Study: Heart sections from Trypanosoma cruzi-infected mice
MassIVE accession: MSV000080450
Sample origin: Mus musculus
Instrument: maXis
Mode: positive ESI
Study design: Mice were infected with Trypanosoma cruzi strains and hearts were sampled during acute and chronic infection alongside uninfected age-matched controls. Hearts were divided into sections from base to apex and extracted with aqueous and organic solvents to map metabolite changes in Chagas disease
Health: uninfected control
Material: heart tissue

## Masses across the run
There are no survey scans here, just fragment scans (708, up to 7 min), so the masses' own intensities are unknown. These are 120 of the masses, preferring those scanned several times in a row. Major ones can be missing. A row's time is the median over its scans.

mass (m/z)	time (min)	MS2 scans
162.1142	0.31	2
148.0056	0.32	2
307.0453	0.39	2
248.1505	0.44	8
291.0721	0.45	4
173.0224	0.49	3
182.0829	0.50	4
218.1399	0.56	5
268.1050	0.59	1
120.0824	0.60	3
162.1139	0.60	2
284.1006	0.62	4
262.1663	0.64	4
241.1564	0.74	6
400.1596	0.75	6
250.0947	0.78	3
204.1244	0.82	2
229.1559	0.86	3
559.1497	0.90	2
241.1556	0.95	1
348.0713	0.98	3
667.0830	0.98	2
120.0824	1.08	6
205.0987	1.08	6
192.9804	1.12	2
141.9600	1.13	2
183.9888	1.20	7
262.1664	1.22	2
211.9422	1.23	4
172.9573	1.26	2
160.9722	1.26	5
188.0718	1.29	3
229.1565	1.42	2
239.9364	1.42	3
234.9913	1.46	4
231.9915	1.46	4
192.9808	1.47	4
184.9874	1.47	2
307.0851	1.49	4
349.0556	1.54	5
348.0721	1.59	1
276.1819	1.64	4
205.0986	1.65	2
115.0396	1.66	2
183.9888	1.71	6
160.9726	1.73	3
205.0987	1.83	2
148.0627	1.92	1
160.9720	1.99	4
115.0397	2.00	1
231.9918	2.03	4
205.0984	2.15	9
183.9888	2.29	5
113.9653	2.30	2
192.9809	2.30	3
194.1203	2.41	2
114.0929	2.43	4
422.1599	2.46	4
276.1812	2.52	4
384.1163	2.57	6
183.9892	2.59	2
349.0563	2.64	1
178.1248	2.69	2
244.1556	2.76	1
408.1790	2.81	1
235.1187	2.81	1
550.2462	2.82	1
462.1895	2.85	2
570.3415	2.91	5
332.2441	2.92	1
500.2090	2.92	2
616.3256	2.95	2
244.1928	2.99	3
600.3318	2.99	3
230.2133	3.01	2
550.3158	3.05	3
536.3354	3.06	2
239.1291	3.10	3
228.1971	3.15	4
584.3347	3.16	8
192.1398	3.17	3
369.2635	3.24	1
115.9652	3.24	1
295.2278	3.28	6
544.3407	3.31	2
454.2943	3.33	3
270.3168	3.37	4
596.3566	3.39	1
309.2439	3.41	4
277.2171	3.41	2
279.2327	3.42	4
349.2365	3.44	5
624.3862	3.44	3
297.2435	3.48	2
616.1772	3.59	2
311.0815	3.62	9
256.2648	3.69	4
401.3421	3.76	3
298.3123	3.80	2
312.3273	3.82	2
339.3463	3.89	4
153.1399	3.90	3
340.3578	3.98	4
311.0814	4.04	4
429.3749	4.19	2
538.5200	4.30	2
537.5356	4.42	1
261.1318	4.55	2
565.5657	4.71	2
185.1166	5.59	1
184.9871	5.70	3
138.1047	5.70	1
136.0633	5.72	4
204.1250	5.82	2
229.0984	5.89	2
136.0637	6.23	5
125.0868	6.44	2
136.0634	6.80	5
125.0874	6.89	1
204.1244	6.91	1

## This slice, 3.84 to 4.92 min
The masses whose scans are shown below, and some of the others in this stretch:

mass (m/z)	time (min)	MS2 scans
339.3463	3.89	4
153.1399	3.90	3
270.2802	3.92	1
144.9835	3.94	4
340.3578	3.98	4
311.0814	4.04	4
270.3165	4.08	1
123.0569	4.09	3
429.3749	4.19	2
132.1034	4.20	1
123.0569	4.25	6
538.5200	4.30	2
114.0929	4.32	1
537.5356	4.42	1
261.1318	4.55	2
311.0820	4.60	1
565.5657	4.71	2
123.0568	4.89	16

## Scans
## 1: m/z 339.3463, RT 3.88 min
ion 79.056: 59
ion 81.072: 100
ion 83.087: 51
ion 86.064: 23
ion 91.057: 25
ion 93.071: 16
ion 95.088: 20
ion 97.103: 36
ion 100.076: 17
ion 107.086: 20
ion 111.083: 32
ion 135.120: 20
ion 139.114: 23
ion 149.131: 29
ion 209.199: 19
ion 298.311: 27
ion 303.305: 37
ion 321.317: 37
By mass alone: 107.086 C8H11+, 97.103 C7H13+, 93.071 C7H9+, 83.087 C6H11+. Formula: undetermined. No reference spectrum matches.

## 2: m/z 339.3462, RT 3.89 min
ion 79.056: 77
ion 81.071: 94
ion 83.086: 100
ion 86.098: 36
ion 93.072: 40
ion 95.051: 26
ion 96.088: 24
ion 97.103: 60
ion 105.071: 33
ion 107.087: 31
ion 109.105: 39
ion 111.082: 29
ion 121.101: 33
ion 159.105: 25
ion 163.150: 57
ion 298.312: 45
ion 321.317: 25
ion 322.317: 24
By mass alone: 111.082 C7H11O+, 105.071 C8H9+, 95.051 C6H7O+, 86.098 C5H12N+, 83.086 C6H11+, 81.071 C6H9+. Often a marker: 86.098 (leucine or isoleucine immonium); isomers are possible. Formula: undetermined. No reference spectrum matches.

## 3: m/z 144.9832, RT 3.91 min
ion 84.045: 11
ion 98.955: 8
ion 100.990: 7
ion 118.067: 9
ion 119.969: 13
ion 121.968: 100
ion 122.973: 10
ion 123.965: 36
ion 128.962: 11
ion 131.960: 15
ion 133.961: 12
Ion formula probably C5H2N2NaS+. This scan alone may not settle the call. Much of the strong signal is not assigned to this ion.

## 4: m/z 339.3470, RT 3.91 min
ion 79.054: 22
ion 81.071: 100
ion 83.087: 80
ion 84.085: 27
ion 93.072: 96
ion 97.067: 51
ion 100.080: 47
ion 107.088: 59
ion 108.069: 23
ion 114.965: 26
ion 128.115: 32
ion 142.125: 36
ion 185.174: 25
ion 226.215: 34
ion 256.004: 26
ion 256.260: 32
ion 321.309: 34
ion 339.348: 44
By mass alone: 83.087 C6H11+, 81.071 C6H9+. Formula: undetermined. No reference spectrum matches.

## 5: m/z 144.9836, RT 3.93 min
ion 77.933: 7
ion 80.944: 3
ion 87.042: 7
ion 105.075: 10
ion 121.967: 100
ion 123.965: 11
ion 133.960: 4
Ion formula probably C5H2N2NaS+. This scan alone may not settle the call. Much of the strong signal is not assigned to this ion.

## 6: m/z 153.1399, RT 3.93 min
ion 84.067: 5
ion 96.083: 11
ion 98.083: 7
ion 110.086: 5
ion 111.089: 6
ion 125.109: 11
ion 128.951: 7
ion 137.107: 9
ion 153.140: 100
The ion is C9H17N2+. Estimated probability 1.00. Class: Azepanes.
Fragment ions: 153.140 C9H17N2+ (precursor); 137.107 C8H13N2+ (loss of CH4); 125.109 C7H13N2+ (loss of C2H4)

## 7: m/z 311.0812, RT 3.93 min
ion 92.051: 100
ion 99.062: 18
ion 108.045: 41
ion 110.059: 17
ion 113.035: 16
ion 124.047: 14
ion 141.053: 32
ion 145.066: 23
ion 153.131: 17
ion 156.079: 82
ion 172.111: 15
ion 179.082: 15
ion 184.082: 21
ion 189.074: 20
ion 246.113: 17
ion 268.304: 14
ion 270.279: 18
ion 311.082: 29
Tentatively Sulfadimethoxine, COc1cc(NS(=O)(=O)c2ccc(N)cc2)nc(OC)n1 (C12H14N4O4S, [M+H]+). Estimated probability 0.56. Class: Benzene and substituted derivatives.
Structure candidates for C12H14N4O4S [M+H]+, most likely first: Sulfadimethoxine, COc1cc(NS(=O)(=O)c2ccc(N)cc2)nc(OC)n1, p=0.56; Sulfadoxine, COc1ncnc(NS(=O)(=O)c2ccc(N)cc2)c1OC, p=0.10; sulphamoprine, COc1cc(OC)nc(NS(=O)(=O)c2ccc(N)cc2)n1, p=0.07; none of these, p=0.27
Fragment ions: 311.082 C12H15N4O4S+ (precursor); 179.082 C9H11N2O2+ (loss of C3H4N2O2S); 145.066 C10H9O+ (loss of C2H6N4O3S); 113.035 C4H5N2O2+ (loss of C8H10N2O2S); 110.059 C6H8NO+; 108.045 C6H6NO+; 92.051 C6H6N+

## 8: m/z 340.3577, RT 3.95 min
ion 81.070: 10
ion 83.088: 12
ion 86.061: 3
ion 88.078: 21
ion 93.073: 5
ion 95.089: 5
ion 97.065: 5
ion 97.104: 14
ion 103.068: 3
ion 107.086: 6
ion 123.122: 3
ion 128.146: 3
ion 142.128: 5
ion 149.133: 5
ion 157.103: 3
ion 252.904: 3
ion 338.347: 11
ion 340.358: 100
By mass alone: 107.086 C8H11+, 86.061 C4H8NO+, 81.070 C6H9+. Formula: undetermined. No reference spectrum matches.

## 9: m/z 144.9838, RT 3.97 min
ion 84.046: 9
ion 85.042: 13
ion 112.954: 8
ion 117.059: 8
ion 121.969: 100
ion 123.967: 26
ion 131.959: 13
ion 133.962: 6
Ion formula probably C5H2N2NaS+. This scan alone may not settle the call. Much of the strong signal is not assigned to this ion.

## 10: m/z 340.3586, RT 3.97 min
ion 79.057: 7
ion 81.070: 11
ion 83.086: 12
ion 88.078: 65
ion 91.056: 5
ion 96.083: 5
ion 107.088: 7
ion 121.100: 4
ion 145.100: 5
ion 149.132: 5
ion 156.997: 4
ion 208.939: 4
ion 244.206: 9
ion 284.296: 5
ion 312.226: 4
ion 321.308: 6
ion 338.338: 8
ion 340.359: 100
By mass alone: 83.086 C6H11+, 81.070 C6H9+. Formula: undetermined. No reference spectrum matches.

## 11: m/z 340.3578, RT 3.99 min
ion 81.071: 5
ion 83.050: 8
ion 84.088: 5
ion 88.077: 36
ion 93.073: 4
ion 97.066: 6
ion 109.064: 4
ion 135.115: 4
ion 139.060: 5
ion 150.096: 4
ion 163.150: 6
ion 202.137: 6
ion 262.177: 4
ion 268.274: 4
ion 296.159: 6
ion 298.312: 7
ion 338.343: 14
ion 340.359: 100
Mass differences fit C3H6 to 298.312. Tentative formulas, best first: C22H46NO+, score 0.76. If right, neutral C22H45NO, [M+H]+. If C22H46NO+: peaks explained: 298.312 C19H40NO+, 163.150 C12H19+, 97.066 C6H9O+, 88.077 C4H10NO+, 83.050 C5H7O+, 81.071 C6H9+. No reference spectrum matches.

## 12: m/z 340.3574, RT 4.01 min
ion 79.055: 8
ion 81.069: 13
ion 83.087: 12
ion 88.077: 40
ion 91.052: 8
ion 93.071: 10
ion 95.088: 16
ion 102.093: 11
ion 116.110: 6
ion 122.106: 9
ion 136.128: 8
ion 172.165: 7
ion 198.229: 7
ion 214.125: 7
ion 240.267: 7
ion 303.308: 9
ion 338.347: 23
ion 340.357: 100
By mass alone: 93.071 C7H9+, 88.077 C4H10NO+, 83.087 C6H11+, 79.055 C6H7+. Formula: undetermined. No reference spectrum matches.

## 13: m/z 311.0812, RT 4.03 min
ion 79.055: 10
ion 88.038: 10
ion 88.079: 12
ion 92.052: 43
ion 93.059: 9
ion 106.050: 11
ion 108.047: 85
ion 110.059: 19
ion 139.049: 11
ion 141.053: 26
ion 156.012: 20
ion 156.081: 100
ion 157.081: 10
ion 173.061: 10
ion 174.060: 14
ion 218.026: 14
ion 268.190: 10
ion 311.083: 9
Tentatively Sulfadimethoxine, COc1cc(NS(=O)(=O)c2ccc(N)cc2)nc(OC)n1 (C12H14N4O4S, [M+H]+). Estimated probability 0.65. Class: Benzene and substituted derivatives.
Structure candidates for C12H14N4O4S [M+H]+, most likely first: Sulfadimethoxine, COc1cc(NS(=O)(=O)c2ccc(N)cc2)nc(OC)n1, p=0.65; sulphamoprine, COc1cc(OC)nc(NS(=O)(=O)c2ccc(N)cc2)n1, p=0.22; Sulfadoxine, COc1ncnc(NS(=O)(=O)c2ccc(N)cc2)c1OC, p=0.07; none of these, p=0.06
Fragment ions: 311.083 C12H15N4O4S+ (precursor); 156.081 C11H10N+ (loss of CH5N3O4S); 156.012 C6H6NO2S+ (loss of C6H9N3O2); 139.049 C6H7N2O2+ (loss of C6H8N2O2S); 110.059 C6H8NO+; 106.050 C3H8NO3+; 92.052 C3H10NS+; 79.055 C6H7+

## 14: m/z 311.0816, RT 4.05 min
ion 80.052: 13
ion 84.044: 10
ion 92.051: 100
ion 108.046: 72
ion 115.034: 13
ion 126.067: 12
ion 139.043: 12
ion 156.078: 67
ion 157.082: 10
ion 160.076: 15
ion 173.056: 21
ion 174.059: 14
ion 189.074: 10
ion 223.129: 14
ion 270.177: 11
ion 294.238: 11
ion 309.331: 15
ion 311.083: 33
Likely Sulfadimethoxine, COc1cc(NS(=O)(=O)c2ccc(N)cc2)nc(OC)n1 (C12H14N4O4S, [M+H]+). Estimated probability 0.78. Class: Benzene and substituted derivatives.
Structure candidates for C12H14N4O4S [M+H]+, most likely first: Sulfadimethoxine, COc1cc(NS(=O)(=O)c2ccc(N)cc2)nc(OC)n1, p=0.78; sulphamoprine, COc1cc(OC)nc(NS(=O)(=O)c2ccc(N)cc2)n1, p=0.11; Sulfadoxine, COc1ncnc(NS(=O)(=O)c2ccc(N)cc2)c1OC, p=0.05; none of these, p=0.06
Fragment ions: 311.083 C12H15N4O4S+ (precursor); 174.059 C7H12NO2S+ (loss of C5H3N3O2); 173.056 C6H9N2O4+ (loss of C6H6N2S); 160.076 C10H10NO+ (loss of C2H5N3O3S); 139.043 C4H11O3S+ (loss of C8H4N4O); 115.034 C4H7N2S+ (loss of C8H8N2O4); 92.051 C3H10NS+; 84.044 C4H6NO+

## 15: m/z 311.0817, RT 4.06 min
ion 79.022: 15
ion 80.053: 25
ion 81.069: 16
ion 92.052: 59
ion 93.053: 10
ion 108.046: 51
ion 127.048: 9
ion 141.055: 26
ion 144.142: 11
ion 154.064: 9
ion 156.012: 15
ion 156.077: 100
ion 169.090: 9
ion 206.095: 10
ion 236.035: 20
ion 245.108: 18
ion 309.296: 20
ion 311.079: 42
Likely Sulfadimethoxine, COc1cc(NS(=O)(=O)c2ccc(N)cc2)nc(OC)n1 (C12H14N4O4S, [M+H]+). Estimated probability 0.78. Class: Benzene and substituted derivatives.
Structure candidates for C12H14N4O4S [M+H]+, most likely first: Sulfadimethoxine, COc1cc(NS(=O)(=O)c2ccc(N)cc2)nc(OC)n1, p=0.78; sulphamoprine, COc1cc(OC)nc(NS(=O)(=O)c2ccc(N)cc2)n1, p=0.12; Sulfadoxine, COc1ncnc(NS(=O)(=O)c2ccc(N)cc2)c1OC, p=0.06; none of these, p=0.04
Fragment ions: 311.079 C12H15N4O4S+ (precursor); 206.095 C10H12N3O2+ (loss of C2H3NO2S); 156.077 C6H10N3O2+ from *Nc1cc(OC)nc(OC)n1; 156.012 C6H6NO2S+ from *S(=O)(=O)c1ccc(N)cc1; 141.055 C7H9O3+ (loss of C5H6N4OS); 108.046 C6H6NO+; 92.052 C3H10NS+; 81.069 C6H9+; 79.022 C2H7OS+

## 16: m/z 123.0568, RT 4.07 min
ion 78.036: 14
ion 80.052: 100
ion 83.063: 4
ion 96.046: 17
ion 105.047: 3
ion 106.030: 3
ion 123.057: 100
Ion formula probably C6H7N2O+. This scan alone may not settle the call.

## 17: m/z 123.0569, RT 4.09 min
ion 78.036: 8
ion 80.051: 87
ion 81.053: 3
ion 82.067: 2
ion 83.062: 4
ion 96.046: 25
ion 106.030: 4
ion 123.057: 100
Mass differences fit HCN to 96.046, HNCO to 80.051. By mass alone: 80.051 C5H6N+. Formula: undetermined. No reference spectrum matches.

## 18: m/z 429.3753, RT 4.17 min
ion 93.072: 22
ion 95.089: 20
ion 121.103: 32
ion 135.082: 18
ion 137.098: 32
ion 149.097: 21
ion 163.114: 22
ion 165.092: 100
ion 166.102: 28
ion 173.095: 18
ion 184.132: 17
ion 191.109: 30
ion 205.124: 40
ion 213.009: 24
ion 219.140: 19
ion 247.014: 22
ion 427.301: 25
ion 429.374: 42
Ion formula probably C29H49O2+. This spectrum alone may not be enough to confirm it. Much of the strong signal is not assigned to this ion.

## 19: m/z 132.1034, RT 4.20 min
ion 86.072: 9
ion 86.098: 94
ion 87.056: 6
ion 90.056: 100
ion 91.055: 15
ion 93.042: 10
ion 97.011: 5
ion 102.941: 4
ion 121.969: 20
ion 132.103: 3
Likely formula C6H13NO2 ([M+H]+, ion C6H14NO2+). Estimated probability 0.95. Class: Carboxylic acids and derivatives.
Fragment ions: 132.103 C6H14NO2+ (precursor); 90.056 C3H8NO2+ (loss of C3H6); 86.098 C5H12N+ (loss of CH2O2)

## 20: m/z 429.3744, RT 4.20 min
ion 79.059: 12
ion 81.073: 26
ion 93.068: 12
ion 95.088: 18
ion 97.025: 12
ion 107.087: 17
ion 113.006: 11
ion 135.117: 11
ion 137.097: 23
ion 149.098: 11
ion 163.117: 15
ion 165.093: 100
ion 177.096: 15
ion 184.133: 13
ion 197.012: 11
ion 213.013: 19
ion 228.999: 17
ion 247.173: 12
Ion formula probably C29H49O2+. Much of the strong signal is not assigned to this ion.

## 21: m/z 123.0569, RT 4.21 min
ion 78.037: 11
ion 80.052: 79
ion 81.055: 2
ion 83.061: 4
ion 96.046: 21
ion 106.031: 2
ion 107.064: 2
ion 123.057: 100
Mass differences fit HCN to 96.046, HNCO to 80.052, CH3NO to 78.037. By mass alone: 96.046 C5H6NO+. Formula: undetermined. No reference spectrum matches.

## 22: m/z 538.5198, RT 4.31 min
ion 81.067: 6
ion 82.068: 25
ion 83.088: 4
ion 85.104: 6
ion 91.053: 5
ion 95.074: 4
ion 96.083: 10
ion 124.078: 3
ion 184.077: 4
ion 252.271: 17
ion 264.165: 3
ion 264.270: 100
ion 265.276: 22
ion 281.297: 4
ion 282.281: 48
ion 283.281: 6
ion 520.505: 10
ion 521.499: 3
Lipid: Cer 18:1;O2/16:0 (C34H67NO3, [M+H]+).
Fragment ions: 520.505 C34H66NO2+ (loss of H2O); 282.281 C18H36NO+; 264.270 C18H34N+; 252.271 C17H34N+; 91.053 C7H7+

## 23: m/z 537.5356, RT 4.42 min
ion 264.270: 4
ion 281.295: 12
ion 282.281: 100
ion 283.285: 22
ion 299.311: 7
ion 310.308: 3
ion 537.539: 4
Tentatively N-[2-(hexadecanoylamino)ethyl]hexadecanamide, CCCCCCCCCCCCCCCC(=O)NCCNC(=O)CCCCCCCCCCCCCCC or a related isomer (C34H68N2O2, [M+H]+). Estimated probability 0.67. Class: Fatty Acyls.
Fragment ions: 537.539 C34H69N2O2+ (precursor); 282.281 C18H36NO+; 281.295 C18H37N2+; 264.270 C18H34N+

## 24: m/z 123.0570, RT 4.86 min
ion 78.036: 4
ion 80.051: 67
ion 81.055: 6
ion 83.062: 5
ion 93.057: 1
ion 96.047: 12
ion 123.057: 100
Mass differences fit HCN to 96.047, HNCO to 80.051. By mass alone: 80.051 C5H6N+. Formula: undetermined. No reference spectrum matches.

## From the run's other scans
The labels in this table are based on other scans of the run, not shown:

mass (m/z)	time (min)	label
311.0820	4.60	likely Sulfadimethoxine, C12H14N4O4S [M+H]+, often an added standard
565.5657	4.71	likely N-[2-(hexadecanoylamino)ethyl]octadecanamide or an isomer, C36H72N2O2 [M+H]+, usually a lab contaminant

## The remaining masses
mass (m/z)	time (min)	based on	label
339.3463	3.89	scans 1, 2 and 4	unlabelled
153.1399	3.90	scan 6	C9H17N2+
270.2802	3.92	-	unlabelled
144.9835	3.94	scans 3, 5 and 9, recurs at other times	tentatively C5H2N2NaS+ (the spectrum may be mixed) (perhaps background, or a peak's tail)
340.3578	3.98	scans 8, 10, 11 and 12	unlabelled
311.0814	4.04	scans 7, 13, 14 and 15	likely Sulfadimethoxine, C12H14N4O4S [M+H]+, often an added standard
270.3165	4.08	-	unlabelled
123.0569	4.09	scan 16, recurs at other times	tentatively C6H7N2O+ (perhaps background, or a peak's tail)
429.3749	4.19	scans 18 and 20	tentatively C29H49O2+ (the spectrum may be mixed)
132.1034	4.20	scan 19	probably C6H13NO2 [M+H]+
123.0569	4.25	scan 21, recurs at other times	unlabelled (perhaps background, or a peak's tail)
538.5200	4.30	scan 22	Cer 18:1;O2/16:0, C34H67NO3 [M+H]+
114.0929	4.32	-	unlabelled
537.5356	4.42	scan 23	tentatively N-[2-(hexadecanoylamino)ethyl]hexadecanamide or an isomer, C34H68N2O2 [M+H]+, usually a lab contaminant
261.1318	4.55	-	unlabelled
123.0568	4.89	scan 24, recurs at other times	unlabelled (perhaps background, or a peak's tail)